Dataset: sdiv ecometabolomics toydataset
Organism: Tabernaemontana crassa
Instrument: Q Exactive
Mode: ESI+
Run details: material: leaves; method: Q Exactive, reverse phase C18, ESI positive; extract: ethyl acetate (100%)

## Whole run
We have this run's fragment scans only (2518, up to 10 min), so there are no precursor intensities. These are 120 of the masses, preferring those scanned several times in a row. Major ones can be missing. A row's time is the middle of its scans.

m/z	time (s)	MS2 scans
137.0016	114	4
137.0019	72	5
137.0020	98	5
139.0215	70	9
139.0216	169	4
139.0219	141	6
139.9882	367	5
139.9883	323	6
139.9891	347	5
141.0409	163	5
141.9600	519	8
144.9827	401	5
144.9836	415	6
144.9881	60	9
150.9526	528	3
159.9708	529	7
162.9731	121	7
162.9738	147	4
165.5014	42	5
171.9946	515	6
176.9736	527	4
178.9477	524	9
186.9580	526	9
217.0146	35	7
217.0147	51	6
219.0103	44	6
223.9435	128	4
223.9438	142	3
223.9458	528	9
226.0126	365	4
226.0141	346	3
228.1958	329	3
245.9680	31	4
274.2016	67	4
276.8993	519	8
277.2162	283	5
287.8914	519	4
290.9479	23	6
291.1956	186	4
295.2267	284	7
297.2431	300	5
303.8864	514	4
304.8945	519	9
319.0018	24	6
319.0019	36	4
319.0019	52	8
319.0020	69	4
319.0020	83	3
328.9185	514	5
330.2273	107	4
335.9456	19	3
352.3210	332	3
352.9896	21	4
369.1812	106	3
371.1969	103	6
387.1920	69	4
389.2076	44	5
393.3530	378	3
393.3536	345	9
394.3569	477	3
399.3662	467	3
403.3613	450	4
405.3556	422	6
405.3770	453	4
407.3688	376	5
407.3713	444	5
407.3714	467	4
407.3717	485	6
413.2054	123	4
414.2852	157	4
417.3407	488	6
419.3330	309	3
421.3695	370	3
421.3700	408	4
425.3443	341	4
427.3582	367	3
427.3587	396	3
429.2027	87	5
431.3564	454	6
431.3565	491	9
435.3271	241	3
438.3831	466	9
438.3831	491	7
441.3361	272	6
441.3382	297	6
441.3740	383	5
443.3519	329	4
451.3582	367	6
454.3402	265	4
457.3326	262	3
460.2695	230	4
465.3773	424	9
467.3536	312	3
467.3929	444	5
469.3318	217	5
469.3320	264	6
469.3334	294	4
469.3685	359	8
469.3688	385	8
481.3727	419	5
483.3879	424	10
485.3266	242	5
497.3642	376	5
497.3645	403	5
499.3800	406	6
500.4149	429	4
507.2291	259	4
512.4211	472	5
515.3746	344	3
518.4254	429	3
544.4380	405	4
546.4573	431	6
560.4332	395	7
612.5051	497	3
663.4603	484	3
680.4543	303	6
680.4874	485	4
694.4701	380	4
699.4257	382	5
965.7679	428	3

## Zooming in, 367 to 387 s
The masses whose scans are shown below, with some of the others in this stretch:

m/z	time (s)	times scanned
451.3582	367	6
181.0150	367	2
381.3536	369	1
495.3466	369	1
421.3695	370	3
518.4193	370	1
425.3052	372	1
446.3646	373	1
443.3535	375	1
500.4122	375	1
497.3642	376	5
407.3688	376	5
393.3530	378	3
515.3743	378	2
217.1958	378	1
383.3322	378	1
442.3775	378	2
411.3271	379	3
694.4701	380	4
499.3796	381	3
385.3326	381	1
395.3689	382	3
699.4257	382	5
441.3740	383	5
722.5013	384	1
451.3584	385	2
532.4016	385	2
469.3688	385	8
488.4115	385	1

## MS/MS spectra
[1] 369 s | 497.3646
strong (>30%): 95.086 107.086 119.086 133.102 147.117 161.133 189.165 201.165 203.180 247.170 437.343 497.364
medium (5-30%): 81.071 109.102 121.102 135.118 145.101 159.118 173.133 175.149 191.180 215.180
Ion formula C32H49O4+; adduct and structure open. Class: Prenol lipids.
Fragment ions:
- m/z 81.071 C6H9+
- m/z 95.086 C7H11+
- m/z 107.086 C8H11+
- m/z 109.102 C8H13+
- m/z 119.086 C9H11+
- m/z 133.102 C10H13+
- m/z 135.118 C10H15+
- m/z 145.101 C11H13+
- m/z 147.117 C11H15+
- m/z 159.118 C12H15+
- m/z 161.133 C12H17+
- m/z 173.133 C13H17+
- m/z 175.149 C13H19+
- m/z 189.165 C14H21+
- m/z 191.180 C14H23+
- m/z 201.165 C15H21+
- m/z 203.180 C15H23+
- m/z 215.180 C16H23+
- m/z 247.170 C16H23O2+
- m/z 437.343 C30H45O2+ loss of C2H4O2
- m/z 497.364 C32H49O4+ precursor

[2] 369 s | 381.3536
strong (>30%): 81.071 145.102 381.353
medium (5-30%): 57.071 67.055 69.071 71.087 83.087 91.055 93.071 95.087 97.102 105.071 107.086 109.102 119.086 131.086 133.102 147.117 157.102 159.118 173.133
Ion C28H45+, likely [M+H-2H2O]+ of C28H48O2; structure open. Class: Steroids and steroid derivatives.
Candidates for C28H48O2 [M+H-2H2O]+, with the chance of each:
- CC(C)C(C)CCC(C)C1CCC2C3C(O)C=C4CC(O)CCC4(C)C3CCC12C, p=0.10
- other, p=0.90
Fragment ions:
- m/z 57.071 C4H9+
- m/z 67.055 C5H7+
- m/z 69.071 C5H9+
- m/z 71.087 C5H11+
- m/z 81.071 C6H9+
- m/z 83.087 C6H11+
- m/z 91.055 C7H7+
- m/z 93.071 C7H9+
- m/z 95.087 C7H11+
- m/z 97.102 C7H13+
- m/z 105.071 C8H9+
- m/z 107.086 C8H11+
- m/z 109.102 C8H13+
- m/z 119.086 C9H11+
- m/z 131.086 C10H11+
- m/z 133.102 C10H13+
- m/z 145.102 C11H13+
- m/z 147.117 C11H15+
- m/z 157.102 C12H13+
- m/z 159.118 C12H15+
- m/z 173.133 C13H17+
- m/z 381.353 C28H45+ precursor

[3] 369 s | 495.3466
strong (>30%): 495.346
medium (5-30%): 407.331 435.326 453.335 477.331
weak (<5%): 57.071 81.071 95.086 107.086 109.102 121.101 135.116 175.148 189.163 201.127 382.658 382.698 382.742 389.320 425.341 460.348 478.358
Ion formula C30H48NaO4+; adduct and structure open. Another ion of the same compound would help confirm this.
Fragment ions:
- m/z 57.071 C4H9+
- m/z 81.071 C6H9+
- m/z 95.086 C7H11+
- m/z 107.086 C8H11+
- m/z 109.102 C8H13+
- m/z 135.116 C10H15+
- m/z 453.335 C28H46NaO3+ loss of C2H2O
- m/z 495.346 C30H48NaO4+ precursor

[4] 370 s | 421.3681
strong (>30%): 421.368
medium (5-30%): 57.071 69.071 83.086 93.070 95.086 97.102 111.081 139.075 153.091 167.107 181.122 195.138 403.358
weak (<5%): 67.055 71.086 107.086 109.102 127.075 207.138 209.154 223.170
Ion formula C27H49O3+; adduct and structure open.
Fragment ions:
- m/z 57.071 C4H9+
- m/z 67.055 C5H7+
- m/z 69.071 C5H9+
- m/z 71.086 C5H11+
- m/z 83.086 C6H11+
- m/z 93.070 C7H9+
- m/z 95.086 C7H11+
- m/z 97.102 C7H13+
- m/z 107.086 C8H11+
- m/z 109.102 C8H13+
- m/z 111.081 C7H11O+
- m/z 127.075 C7H11O2+
- m/z 139.075 C8H11O2+
- m/z 153.091 C9H13O2+
- m/z 167.107 C10H15O2+
- m/z 181.122 C11H17O2+
- m/z 195.138 C12H19O2+
- m/z 207.138 C13H19O2+
- m/z 209.154 C13H21O2+
- m/z 223.170 C14H23O2+
- m/z 403.358 C27H47O2+ loss of H2O
- m/z 421.368 C27H49O3+ precursor

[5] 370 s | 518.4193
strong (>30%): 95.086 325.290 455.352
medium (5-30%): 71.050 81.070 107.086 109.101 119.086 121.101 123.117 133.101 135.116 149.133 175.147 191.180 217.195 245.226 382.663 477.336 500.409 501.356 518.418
Ion formula C32H56NO4+; adduct and structure open.
Fragment ions:
- m/z 71.050 C4H7O+
- m/z 81.070 C6H9+
- m/z 95.086 C7H11+
- m/z 107.086 C8H11+
- m/z 109.101 C8H13+
- m/z 119.086 C9H11+
- m/z 123.117 C9H15+
- m/z 133.101 C10H13+
- m/z 135.116 C10H15+
- m/z 149.133 C11H17+
- m/z 175.147 C13H19+
- m/z 191.180 C14H23+
- m/z 217.195 C16H25+
- m/z 245.226 C18H29+
- m/z 325.290 C24H37+
- m/z 455.352 C30H47O3+
- m/z 500.409 C32H54NO3+ loss of H2O
- m/z 518.418 C32H56NO4+ precursor

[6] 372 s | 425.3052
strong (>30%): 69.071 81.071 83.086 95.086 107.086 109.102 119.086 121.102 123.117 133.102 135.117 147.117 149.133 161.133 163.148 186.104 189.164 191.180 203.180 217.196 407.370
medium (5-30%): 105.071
Ion formula C28H41O3+; adduct and structure open.
Fragment ions:
- m/z 69.071 C5H9+
- m/z 81.071 C6H9+
- m/z 83.086 C6H11+
- m/z 95.086 C7H11+
- m/z 105.071 C8H9+
- m/z 107.086 C8H11+
- m/z 109.102 C8H13+
- m/z 119.086 C9H11+
- m/z 123.117 C9H15+
- m/z 133.102 C10H13+
- m/z 135.117 C10H15+
- m/z 147.117 C11H15+
- m/z 149.133 C11H17+
- m/z 161.133 C12H17+
- m/z 163.148 C12H19+
- m/z 189.164 C14H21+
- m/z 191.180 C14H23+
- m/z 203.180 C15H23+
- m/z 217.196 C16H25+

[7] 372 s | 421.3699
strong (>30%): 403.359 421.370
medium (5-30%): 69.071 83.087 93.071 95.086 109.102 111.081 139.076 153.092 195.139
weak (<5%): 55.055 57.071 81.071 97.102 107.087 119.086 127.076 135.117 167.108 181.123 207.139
Ion formula C27H49O3+; adduct and structure open.
Fragment ions:
- m/z 55.055 C4H7+
- m/z 57.071 C4H9+
- m/z 69.071 C5H9+
- m/z 81.071 C6H9+
- m/z 83.087 C6H11+
- m/z 93.071 C7H9+
- m/z 95.086 C7H11+
- m/z 97.102 C7H13+
- m/z 107.087 C8H11+
- m/z 109.102 C8H13+
- m/z 111.081 C7H11O+
- m/z 119.086 C9H11+
- m/z 127.076 C7H11O2+
- m/z 135.117 C10H15+
- m/z 139.076 C8H11O2+
- m/z 153.092 C9H13O2+
- m/z 167.108 C10H15O2+
- m/z 181.123 C11H17O2+
- m/z 195.139 C12H19O2+
- m/z 207.139 C13H19O2+
- m/z 403.359 C27H47O2+ loss of H2O
- m/z 421.370 C27H49O3+ precursor

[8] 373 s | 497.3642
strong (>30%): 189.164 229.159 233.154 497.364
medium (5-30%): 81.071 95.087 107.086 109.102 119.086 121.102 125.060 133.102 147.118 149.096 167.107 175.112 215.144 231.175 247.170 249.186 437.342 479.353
Ion formula C32H49O4+; adduct and structure open.
Fragment ions:
- m/z 81.071 C6H9+
- m/z 95.087 C7H11+
- m/z 107.086 C8H11+
- m/z 109.102 C8H13+
- m/z 119.086 C9H11+
- m/z 125.060 C7H9O2+
- m/z 133.102 C10H13+
- m/z 147.118 C11H15+
- m/z 149.096 C10H13O+
- m/z 167.107 C10H15O2+
- m/z 175.112 C12H15O+
- m/z 189.164 C14H21+
- m/z 215.144 C15H19O+
- m/z 229.159 C16H21O+
- m/z 231.175 C16H23O+
- m/z 233.154 C15H21O2+
- m/z 247.170 C16H23O2+
- m/z 249.186 C16H25O2+
- m/z 437.342 C30H45O2+ loss of C2H4O2
- m/z 479.353 C32H47O3+ loss of H2O
- m/z 497.364 C32H49O4+ precursor

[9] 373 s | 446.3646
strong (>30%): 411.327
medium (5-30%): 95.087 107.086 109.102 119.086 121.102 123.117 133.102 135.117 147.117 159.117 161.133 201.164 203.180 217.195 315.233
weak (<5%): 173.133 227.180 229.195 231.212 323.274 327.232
Mass differences fit H2O + NH3 to 411.327. Ranked ion formulas (unconfirmed): C28H48NO3+, score 0.73. The first would be C28H47NO3 as [M+H]+. If C28H48NO3+: assigned product ions: 411.327 C28H43O2+, 315.233 C21H31O2+, 231.212 C17H27+, 229.195 C17H25+, 227.180 C17H23+, 217.195 C16H25+, 203.180 C15H23+, 201.164 C15H21+, 161.133 C12H17+, 159.117 C12H15+, 147.117 C11H15+, 135.117 C10H15+, 133.102 C10H13+, 123.117 C9H15+, 119.086 C9H11+, 109.102 C8H13+, 107.086 C8H11+, 95.087 C7H11+. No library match.

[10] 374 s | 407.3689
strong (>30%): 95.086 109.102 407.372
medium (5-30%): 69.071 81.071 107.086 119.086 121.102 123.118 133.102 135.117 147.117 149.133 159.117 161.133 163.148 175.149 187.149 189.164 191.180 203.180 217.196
Ion formula C30H47+; adduct and structure open.
Fragment ions:
- m/z 69.071 C5H9+
- m/z 81.071 C6H9+
- m/z 95.086 C7H11+
- m/z 107.086 C8H11+
- m/z 109.102 C8H13+
- m/z 119.086 C9H11+
- m/z 123.118 C9H15+
- m/z 133.102 C10H13+
- m/z 135.117 C10H15+
- m/z 147.117 C11H15+
- m/z 149.133 C11H17+
- m/z 159.117 C12H15+
- m/z 161.133 C12H17+
- m/z 163.148 C12H19+
- m/z 175.149 C13H19+
- m/z 187.149 C14H19+
- m/z 189.164 C14H21+
- m/z 191.180 C14H23+
- m/z 203.180 C15H23+
- m/z 217.196 C16H25+
- m/z 407.372 C30H47+ precursor

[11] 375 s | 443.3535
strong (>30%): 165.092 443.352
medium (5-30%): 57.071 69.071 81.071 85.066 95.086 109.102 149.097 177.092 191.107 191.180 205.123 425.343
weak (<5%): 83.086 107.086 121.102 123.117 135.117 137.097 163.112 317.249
Ion formula C29H47O3+; adduct and structure open. Class: Prenol lipids.
Fragment ions:
- m/z 57.071 C4H9+
- m/z 69.071 C5H9+
- m/z 81.071 C6H9+
- m/z 83.086 C6H11+
- m/z 85.066 C5H9O+
- m/z 95.086 C7H11+
- m/z 109.102 C8H13+
- m/z 149.097 C10H13O+
- m/z 163.112 C11H15O+
- m/z 165.092 C10H13O2+
- m/z 177.092 C11H13O2+
- m/z 191.107 C12H15O2+
- m/z 191.180 C14H23+
- m/z 205.123 C13H17O2+
- m/z 425.343 C29H45O2+ loss of H2O
- m/z 443.352 C29H47O3+ precursor

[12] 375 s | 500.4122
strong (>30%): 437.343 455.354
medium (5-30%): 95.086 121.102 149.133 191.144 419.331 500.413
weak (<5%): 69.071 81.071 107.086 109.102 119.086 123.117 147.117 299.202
Ion formula C32H54NO3+; adduct and structure open.
Fragment ions:
- m/z 95.086 C7H11+
- m/z 147.117 C11H15+
- m/z 149.133 C11H17+
- m/z 191.144 C13H19O+
- m/z 419.331 C30H43O+
- m/z 437.343 C30H45O2+
- m/z 455.354 C30H47O3+ loss of C2H7N
- m/z 500.413 C32H54NO3+ precursor

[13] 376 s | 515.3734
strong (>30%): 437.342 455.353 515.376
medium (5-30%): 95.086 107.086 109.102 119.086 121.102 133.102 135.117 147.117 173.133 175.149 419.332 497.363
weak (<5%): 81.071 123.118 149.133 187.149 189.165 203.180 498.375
Level 3: related to the [M+H]+ ion of Alisol C monoacetate, CC(=O)OC(CC(C)C1=C2CC(O)C3C4(C)CCC(=O)C(C)(C)C4CCC3(C)C2(C)CC1=O)C1OC1(C)C, with +H2 -O (-13.9793 Da). So [M+H]+ of C32H50O5. The formula is firmer than the structure.
Fragment ions:
- m/z 81.071 C6H9+
- m/z 95.086 C7H11+
- m/z 107.086 C8H11+
- m/z 109.102 C8H13+
- m/z 119.086 C9H11+
- m/z 123.118 C9H15+
- m/z 133.102 C10H13+
- m/z 135.117 C10H15+
- m/z 147.117 C11H15+
- m/z 149.133 C11H17+
- m/z 173.133 C13H17+
- m/z 187.149 C14H19+
- m/z 203.180 C15H23+
- m/z 419.332 C30H43O+
- m/z 437.342 C30H45O2+ loss of C2H6O3
- m/z 455.353 C30H47O3+ loss of C2H4O2
- m/z 497.363 C32H49O4+ loss of H2O
- m/z 515.376 C32H51O5+ precursor

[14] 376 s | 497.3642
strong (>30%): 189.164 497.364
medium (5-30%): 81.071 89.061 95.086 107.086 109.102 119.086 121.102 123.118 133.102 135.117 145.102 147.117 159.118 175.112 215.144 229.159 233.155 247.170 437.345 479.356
Elutes with scan 13, and the two masses fit one molecule, C32H50O5, as [M+H]+ there and [M+H-H2O]+ here. So this ion is probably C32H49O4+.
Fragment ions:
- m/z 81.071 C6H9+
- m/z 95.086 C7H11+
- m/z 107.086 C8H11+
- m/z 109.102 C8H13+
- m/z 119.086 C9H11+
- m/z 123.118 C9H15+
- m/z 133.102 C10H13+
- m/z 135.117 C10H15+
- m/z 145.102 C11H13+
- m/z 147.117 C11H15+
- m/z 159.118 C12H15+
- m/z 175.112 C12H15O+
- m/z 189.164 C14H21+
- m/z 215.144 C15H19O+
- m/z 229.159 C16H21O+
- m/z 247.170 C16H23O2+
- m/z 437.345 C30H45O2+ loss of C2H4O2
- m/z 479.356 C32H47O3+ loss of H2O
- m/z 497.364 C32H49O4+ precursor

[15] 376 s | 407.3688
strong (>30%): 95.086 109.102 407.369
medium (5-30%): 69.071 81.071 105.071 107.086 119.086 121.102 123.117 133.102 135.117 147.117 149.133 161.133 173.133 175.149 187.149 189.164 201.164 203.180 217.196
Ion formula C30H47+; adduct and structure open.
Fragment ions:
- m/z 69.071 C5H9+
- m/z 81.071 C6H9+
- m/z 95.086 C7H11+
- m/z 105.071 C8H9+
- m/z 107.086 C8H11+
- m/z 109.102 C8H13+
- m/z 119.086 C9H11+
- m/z 123.117 C9H15+
- m/z 133.102 C10H13+
- m/z 135.117 C10H15+
- m/z 147.117 C11H15+
- m/z 149.133 C11H17+
- m/z 161.133 C12H17+
- m/z 173.133 C13H17+
- m/z 175.149 C13H19+
- m/z 187.149 C14H19+
- m/z 189.164 C14H21+
- m/z 201.164 C15H21+
- m/z 203.180 C15H23+
- m/z 217.196 C16H25+
- m/z 407.369 C30H47+ precursor

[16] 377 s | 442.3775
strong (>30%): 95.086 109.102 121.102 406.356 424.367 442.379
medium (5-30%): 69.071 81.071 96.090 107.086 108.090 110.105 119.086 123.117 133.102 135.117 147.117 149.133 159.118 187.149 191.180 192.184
Ion C30H49O2+, likely [M+H]+ of C30H48O2; structure open. Class: Prenol lipids. What was isolated is the M+1 isotope of that ion.

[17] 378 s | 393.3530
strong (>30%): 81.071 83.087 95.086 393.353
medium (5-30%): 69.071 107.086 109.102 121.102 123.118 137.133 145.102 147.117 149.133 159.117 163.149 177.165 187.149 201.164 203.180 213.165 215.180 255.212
Tentative composition C29H45+.
Fragment ions:
- m/z 69.071 C5H9+
- m/z 81.071 C6H9+
- m/z 83.087 C6H11+
- m/z 95.086 C7H11+
- m/z 107.086 C8H11+
- m/z 109.102 C8H13+
- m/z 123.118 C9H15+
- m/z 137.133 C10H17+
- m/z 145.102 C11H13+
- m/z 147.117 C11H15+
- m/z 149.133 C11H17+
- m/z 159.117 C12H15+
- m/z 163.149 C12H19+
- m/z 177.165 C13H21+
- m/z 187.149 C14H19+
- m/z 201.164 C15H21+
- m/z 203.180 C15H23+
- m/z 213.165 C16H21+
- m/z 215.180 C16H23+
- m/z 255.212 C19H27+
- m/z 393.353 C29H45+ precursor

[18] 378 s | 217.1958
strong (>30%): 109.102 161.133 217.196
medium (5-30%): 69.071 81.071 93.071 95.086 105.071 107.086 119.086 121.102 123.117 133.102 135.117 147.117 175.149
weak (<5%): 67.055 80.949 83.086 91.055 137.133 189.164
Ion formula C16H25+; adduct and structure open.
Fragment ions:
- m/z 67.055 C5H7+
- m/z 69.071 C5H9+
- m/z 81.071 C6H9+
- m/z 83.086 C6H11+
- m/z 91.055 C7H7+
- m/z 93.071 C7H9+
- m/z 95.086 C7H11+
- m/z 105.071 C8H9+
- m/z 107.086 C8H11+
- m/z 109.102 C8H13+
- m/z 119.086 C9H11+ loss of C7H14
- m/z 123.117 C9H15+ loss of C7H10
- m/z 133.102 C10H13+ loss of C6H12
- m/z 135.117 C10H15+ loss of C6H10
- m/z 137.133 C10H17+ loss of C6H8
- m/z 147.117 C11H15+ loss of C5H10
- m/z 161.133 C12H17+ loss of C4H8
- m/z 175.149 C13H19+ loss of C3H6
- m/z 189.164 C14H21+ loss of C2H4
- m/z 217.196 C16H25+ precursor

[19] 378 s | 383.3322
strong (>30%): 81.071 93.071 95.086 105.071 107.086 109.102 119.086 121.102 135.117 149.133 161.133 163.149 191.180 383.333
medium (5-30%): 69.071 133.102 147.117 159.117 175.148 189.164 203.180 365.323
Ion formula C27H43O+; adduct and structure open.
Fragment ions:
- m/z 69.071 C5H9+
- m/z 81.071 C6H9+
- m/z 93.071 C7H9+
- m/z 95.086 C7H11+
- m/z 105.071 C8H9+
- m/z 107.086 C8H11+
- m/z 109.102 C8H13+
- m/z 119.086 C9H11+
- m/z 133.102 C10H13+
- m/z 135.117 C10H15+
- m/z 147.117 C11H15+
- m/z 149.133 C11H17+
- m/z 159.117 C12H15+
- m/z 161.133 C12H17+
- m/z 163.149 C12H19+
- m/z 175.148 C13H19+
- m/z 189.164 C14H21+
- m/z 191.180 C14H23+
- m/z 203.180 C15H23+
- m/z 365.323 C27H41+ loss of H2O
- m/z 383.333 C27H43O+ precursor

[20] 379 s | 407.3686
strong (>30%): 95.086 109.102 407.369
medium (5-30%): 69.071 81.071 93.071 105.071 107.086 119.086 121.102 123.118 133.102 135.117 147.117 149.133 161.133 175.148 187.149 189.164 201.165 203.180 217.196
Ion formula C30H47+; adduct and structure open.
Fragment ions:
- m/z 69.071 C5H9+
- m/z 81.071 C6H9+
- m/z 93.071 C7H9+
- m/z 95.086 C7H11+
- m/z 105.071 C8H9+
- m/z 107.086 C8H11+
- m/z 109.102 C8H13+
- m/z 119.086 C9H11+
- m/z 123.118 C9H15+
- m/z 133.102 C10H13+
- m/z 135.117 C10H15+
- m/z 147.117 C11H15+
- m/z 149.133 C11H17+
- m/z 161.133 C12H17+
- m/z 175.148 C13H19+
- m/z 187.149 C14H19+
- m/z 189.164 C14H21+
- m/z 201.165 C15H21+
- m/z 203.180 C15H23+
- m/z 217.196 C16H25+
- m/z 407.369 C30H47+ precursor

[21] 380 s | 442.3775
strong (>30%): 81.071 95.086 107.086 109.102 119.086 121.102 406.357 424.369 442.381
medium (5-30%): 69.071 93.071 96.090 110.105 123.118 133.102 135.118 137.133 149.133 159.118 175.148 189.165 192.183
Ion C30H49O2+, likely [M+H]+ of C30H48O2; structure open. Class: Prenol lipids. What was isolated is the M+1 isotope of that ion.

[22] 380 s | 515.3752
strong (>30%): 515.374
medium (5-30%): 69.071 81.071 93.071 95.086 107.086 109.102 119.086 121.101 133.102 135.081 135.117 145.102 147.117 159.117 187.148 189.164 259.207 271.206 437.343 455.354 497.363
Level 3: related to the [M+H]+ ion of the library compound, CC(=O)OC1CCC2(C)C3=C(CCC2C1(C)C)C1(C)CCC2(C)C(C(C)C)CCC2C1(C)C(=O)C3, with +O2 (+31.9898 Da). Formula C32H50O5, [M+H]+. The link is tentative.
Fragment ions:
- m/z 69.071 C5H9+
- m/z 81.071 C6H9+
- m/z 93.071 C7H9+
- m/z 95.086 C7H11+
- m/z 107.086 C8H11+
- m/z 109.102 C8H13+
- m/z 119.086 C9H11+
- m/z 133.102 C10H13+
- m/z 135.117 C10H15+
- m/z 145.102 C11H13+
- m/z 147.117 C11H15+
- m/z 159.117 C12H15+
- m/z 187.148 C14H19+
- m/z 189.164 C14H21+
- m/z 437.343 C30H45O2+ loss of C2H6O3
- m/z 455.354 C30H47O3+ loss of C2H4O2
- m/z 497.363 C32H49O4+ loss of H2O
- m/z 515.374 C32H51O5+ precursor

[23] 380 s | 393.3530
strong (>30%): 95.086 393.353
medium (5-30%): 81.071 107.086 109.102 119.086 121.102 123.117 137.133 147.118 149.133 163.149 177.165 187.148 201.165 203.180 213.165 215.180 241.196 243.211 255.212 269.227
Tentative composition C29H45+.
Fragment ions:
- m/z 81.071 C6H9+
- m/z 95.086 C7H11+
- m/z 107.086 C8H11+
- m/z 109.102 C8H13+
- m/z 119.086 C9H11+
- m/z 123.117 C9H15+
- m/z 137.133 C10H17+
- m/z 147.118 C11H15+
- m/z 149.133 C11H17+
- m/z 163.149 C12H19+
- m/z 177.165 C13H21+
- m/z 187.148 C14H19+
- m/z 201.165 C15H21+
- m/z 203.180 C15H23+
- m/z 213.165 C16H21+
- m/z 215.180 C16H23+
- m/z 241.196 C18H25+
- m/z 243.211 C18H27+
- m/z 255.212 C19H27+
- m/z 269.227 C20H29+
- m/z 393.353 C29H45+ precursor

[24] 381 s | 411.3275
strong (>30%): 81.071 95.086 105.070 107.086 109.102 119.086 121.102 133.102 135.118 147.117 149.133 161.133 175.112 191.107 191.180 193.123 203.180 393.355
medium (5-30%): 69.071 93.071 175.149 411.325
Tentative composition C28H43O2+.
Fragment ions:
- m/z 69.071 C5H9+
- m/z 81.071 C6H9+
- m/z 93.071 C7H9+
- m/z 95.086 C7H11+
- m/z 105.070 C8H9+
- m/z 107.086 C8H11+
- m/z 109.102 C8H13+
- m/z 119.086 C9H11+
- m/z 133.102 C10H13+
- m/z 135.118 C10H15+
- m/z 147.117 C11H15+
- m/z 149.133 C11H17+
- m/z 161.133 C12H17+
- m/z 175.112 C12H15O+
- m/z 175.149 C13H19+
- m/z 191.107 C12H15O2+
- m/z 191.180 C14H23+
- m/z 193.123 C12H17O2+
- m/z 203.180 C15H23+
- m/z 411.325 C28H43O2+ precursor

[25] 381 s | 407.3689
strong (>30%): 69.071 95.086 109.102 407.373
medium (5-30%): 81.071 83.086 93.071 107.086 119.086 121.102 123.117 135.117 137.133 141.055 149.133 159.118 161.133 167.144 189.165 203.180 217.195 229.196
Ranked ion formulas (unconfirmed): C30H47+, score 0.64. If C30H47+: peaks explained: 229.196 C17H25+, 217.195 C16H25+, 203.180 C15H23+, 189.165 C14H21+, 161.133 C12H17+, 159.118 C12H15+, 149.133 C11H17+, 137.133 C10H17+, 135.117 C10H15+, 123.117 C9H15+, 119.086 C9H11+, 109.102 C8H13+, 107.086 C8H11+, 95.086 C7H11+, 93.071 C7H9+, 83.086 C6H11+, 81.071 C6H9+, 69.071 C5H9+. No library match.

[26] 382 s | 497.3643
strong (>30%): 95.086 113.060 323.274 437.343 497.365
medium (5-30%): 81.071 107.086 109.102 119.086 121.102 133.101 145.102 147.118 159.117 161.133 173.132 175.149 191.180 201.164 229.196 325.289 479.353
Elutes with scan 13, and together they fit one molecule, C32H50O5, as [M+H]+ there and [M+H-H2O]+ here. That would make the ion C32H49O4+.
Fragment ions:
- m/z 81.071 C6H9+
- m/z 95.086 C7H11+
- m/z 107.086 C8H11+
- m/z 109.102 C8H13+
- m/z 113.060 C6H9O2+
- m/z 119.086 C9H11+
- m/z 133.101 C10H13+
- m/z 145.102 C11H13+
- m/z 147.118 C11H15+
- m/z 159.117 C12H15+
- m/z 161.133 C12H17+
- m/z 173.132 C13H17+
- m/z 175.149 C13H19+
- m/z 191.180 C14H23+
- m/z 201.164 C15H21+
- m/z 229.196 C17H25+
- m/z 323.274 C24H35+
- m/z 325.289 C24H37+
- m/z 437.343 C30H45O2+ loss of C2H4O2
- m/z 479.353 C32H47O3+ loss of H2O
- m/z 497.365 C32H49O4+ precursor

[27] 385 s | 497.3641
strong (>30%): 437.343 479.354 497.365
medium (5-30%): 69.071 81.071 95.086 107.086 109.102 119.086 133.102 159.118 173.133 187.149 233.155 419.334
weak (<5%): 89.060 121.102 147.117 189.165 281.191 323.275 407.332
Elutes with scan 13, and the two masses fit one molecule, C32H50O5, as [M+H]+ there and [M+H-H2O]+ here. So this ion is probably C32H49O4+.
Fragment ions:
- m/z 69.071 C5H9+
- m/z 81.071 C6H9+
- m/z 95.086 C7H11+
- m/z 107.086 C8H11+
- m/z 109.102 C8H13+
- m/z 119.086 C9H11+
- m/z 133.102 C10H13+
- m/z 147.117 C11H15+
- m/z 159.118 C12H15+
- m/z 173.133 C13H17+
- m/z 187.149 C14H19+
- m/z 189.165 C14H21+
- m/z 233.155 C15H21O2+
- m/z 281.191 C20H25O+
- m/z 323.275 C24H35+
- m/z 407.332 C29H43O+ loss of C3H6O3
- m/z 419.334 C30H43O+ loss of C2H6O3
- m/z 437.343 C30H45O2+ loss of C2H4O2
- m/z 479.354 C32H47O3+ loss of H2O
- m/z 497.365 C32H49O4+ precursor

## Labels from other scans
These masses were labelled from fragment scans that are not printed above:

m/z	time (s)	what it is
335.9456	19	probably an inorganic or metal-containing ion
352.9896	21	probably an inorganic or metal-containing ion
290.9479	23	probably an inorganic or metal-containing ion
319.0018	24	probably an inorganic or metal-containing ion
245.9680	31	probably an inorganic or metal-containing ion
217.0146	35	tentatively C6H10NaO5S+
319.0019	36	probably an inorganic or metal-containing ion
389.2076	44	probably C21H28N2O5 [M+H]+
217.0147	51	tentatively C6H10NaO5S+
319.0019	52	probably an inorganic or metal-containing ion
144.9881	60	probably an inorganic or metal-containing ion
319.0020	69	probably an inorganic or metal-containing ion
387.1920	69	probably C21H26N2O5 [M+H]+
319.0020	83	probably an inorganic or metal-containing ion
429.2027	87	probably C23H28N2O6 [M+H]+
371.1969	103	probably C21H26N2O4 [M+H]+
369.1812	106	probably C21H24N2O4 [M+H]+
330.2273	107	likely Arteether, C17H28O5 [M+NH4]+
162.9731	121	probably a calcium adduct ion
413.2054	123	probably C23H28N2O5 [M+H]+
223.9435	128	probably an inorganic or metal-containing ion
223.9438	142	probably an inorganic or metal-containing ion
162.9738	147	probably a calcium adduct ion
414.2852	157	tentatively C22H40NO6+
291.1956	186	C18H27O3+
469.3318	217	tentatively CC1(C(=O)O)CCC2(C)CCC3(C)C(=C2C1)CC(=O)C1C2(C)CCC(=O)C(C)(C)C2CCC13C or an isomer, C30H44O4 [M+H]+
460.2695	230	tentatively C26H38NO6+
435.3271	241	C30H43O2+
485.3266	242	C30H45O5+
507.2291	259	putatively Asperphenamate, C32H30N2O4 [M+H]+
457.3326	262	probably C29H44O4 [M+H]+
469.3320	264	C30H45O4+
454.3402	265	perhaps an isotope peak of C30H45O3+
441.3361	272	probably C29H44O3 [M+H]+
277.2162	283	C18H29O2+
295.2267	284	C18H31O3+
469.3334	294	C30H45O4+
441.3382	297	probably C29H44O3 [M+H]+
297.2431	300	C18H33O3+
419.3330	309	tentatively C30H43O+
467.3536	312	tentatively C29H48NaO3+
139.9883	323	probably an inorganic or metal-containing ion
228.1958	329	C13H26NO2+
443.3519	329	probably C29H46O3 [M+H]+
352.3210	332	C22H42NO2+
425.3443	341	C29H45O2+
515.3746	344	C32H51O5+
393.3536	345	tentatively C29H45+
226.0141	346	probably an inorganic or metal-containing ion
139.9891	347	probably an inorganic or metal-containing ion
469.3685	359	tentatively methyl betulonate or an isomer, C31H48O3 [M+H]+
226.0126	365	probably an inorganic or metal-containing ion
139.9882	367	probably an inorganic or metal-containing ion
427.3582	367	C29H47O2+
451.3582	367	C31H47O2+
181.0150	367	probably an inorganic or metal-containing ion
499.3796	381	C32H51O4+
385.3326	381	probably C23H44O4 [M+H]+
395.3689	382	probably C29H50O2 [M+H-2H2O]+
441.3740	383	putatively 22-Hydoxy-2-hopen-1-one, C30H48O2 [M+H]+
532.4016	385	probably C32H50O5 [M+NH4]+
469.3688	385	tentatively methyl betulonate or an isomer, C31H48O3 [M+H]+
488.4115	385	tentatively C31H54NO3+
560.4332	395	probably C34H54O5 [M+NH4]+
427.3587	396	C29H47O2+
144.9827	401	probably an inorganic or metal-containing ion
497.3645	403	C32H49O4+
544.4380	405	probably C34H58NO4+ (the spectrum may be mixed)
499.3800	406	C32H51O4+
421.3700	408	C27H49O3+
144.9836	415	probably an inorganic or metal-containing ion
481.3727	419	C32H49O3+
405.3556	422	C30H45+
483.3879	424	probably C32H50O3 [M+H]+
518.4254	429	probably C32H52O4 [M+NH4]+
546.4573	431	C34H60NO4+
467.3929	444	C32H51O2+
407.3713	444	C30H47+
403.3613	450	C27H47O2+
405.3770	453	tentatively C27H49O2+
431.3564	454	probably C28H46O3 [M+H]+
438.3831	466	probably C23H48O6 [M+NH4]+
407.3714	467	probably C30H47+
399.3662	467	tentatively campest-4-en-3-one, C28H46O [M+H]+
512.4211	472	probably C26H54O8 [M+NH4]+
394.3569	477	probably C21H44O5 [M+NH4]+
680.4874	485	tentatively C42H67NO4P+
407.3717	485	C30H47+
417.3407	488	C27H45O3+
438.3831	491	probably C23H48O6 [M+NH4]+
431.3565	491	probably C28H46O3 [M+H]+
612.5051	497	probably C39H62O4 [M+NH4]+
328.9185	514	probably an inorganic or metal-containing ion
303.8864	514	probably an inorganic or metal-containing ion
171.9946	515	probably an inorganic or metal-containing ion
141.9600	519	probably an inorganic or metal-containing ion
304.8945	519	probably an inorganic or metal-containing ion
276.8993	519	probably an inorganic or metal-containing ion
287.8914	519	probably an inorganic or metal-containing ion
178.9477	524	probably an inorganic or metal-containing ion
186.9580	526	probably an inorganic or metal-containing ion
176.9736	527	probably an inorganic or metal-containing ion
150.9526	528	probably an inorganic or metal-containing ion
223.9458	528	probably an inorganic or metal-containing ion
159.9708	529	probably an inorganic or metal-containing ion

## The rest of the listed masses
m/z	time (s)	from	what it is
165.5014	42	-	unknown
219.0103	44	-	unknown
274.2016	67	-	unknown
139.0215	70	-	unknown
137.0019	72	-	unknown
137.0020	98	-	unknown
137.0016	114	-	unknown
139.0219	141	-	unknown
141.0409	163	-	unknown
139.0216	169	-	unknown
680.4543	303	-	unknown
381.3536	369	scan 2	probably C28H48O2 [M+H-2H2O]+
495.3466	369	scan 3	probably C30H48NaO4+
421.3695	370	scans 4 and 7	C27H49O3+
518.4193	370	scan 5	C32H56NO4+
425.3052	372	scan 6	C28H41O3+
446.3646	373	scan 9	unknown
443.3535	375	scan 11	C29H47O3+
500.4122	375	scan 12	C32H54NO3+
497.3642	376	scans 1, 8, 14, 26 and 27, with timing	probably [M+H-H2O]+ of the molecule that gives 515.3743 (C32H50O5)
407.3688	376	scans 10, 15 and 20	C30H47+
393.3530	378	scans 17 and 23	tentatively C29H45+
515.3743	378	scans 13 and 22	probably C32H50O5 [M+H]+
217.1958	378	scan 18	C16H25+
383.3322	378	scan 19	C27H43O+
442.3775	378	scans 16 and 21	perhaps an isotope peak of C30H49O2+
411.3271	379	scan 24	tentatively C28H43O2+
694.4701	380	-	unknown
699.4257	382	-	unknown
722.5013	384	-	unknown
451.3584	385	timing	probably [M+H-H2O]+ of the molecule that gives 469.3688 (tentatively methyl betulonate or an isomer)
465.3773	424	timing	probably [M+H-H2O]+ of the molecule that gives 483.3879 (C32H50O3)
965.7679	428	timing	probably [2M+H]+ of the molecule that gives 483.3879 (C32H50O3)
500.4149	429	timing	probably [M+NH4]+ of the molecule that gives 483.3879 (C32H50O3)
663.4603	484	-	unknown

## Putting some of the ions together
- At 378 s, 2 masses probably come from one molecule, C32H50O5: 515.3743 [M+H]+ and 497.3642 [M+H-H2O]+.
- At 385 s, 2 masses probably come from one molecule, tentatively methyl betulonate or an isomer (C31H48O3): 469.3688 [M+H]+ and 451.3584 [M+H-H2O]+.
- At 424 s, 4 masses probably come from one molecule, C32H50O3: 483.3879 [M+H]+, 500.4149 [M+NH4]+, 465.3773 [M+H-H2O]+ and 965.7679 [2M+H]+.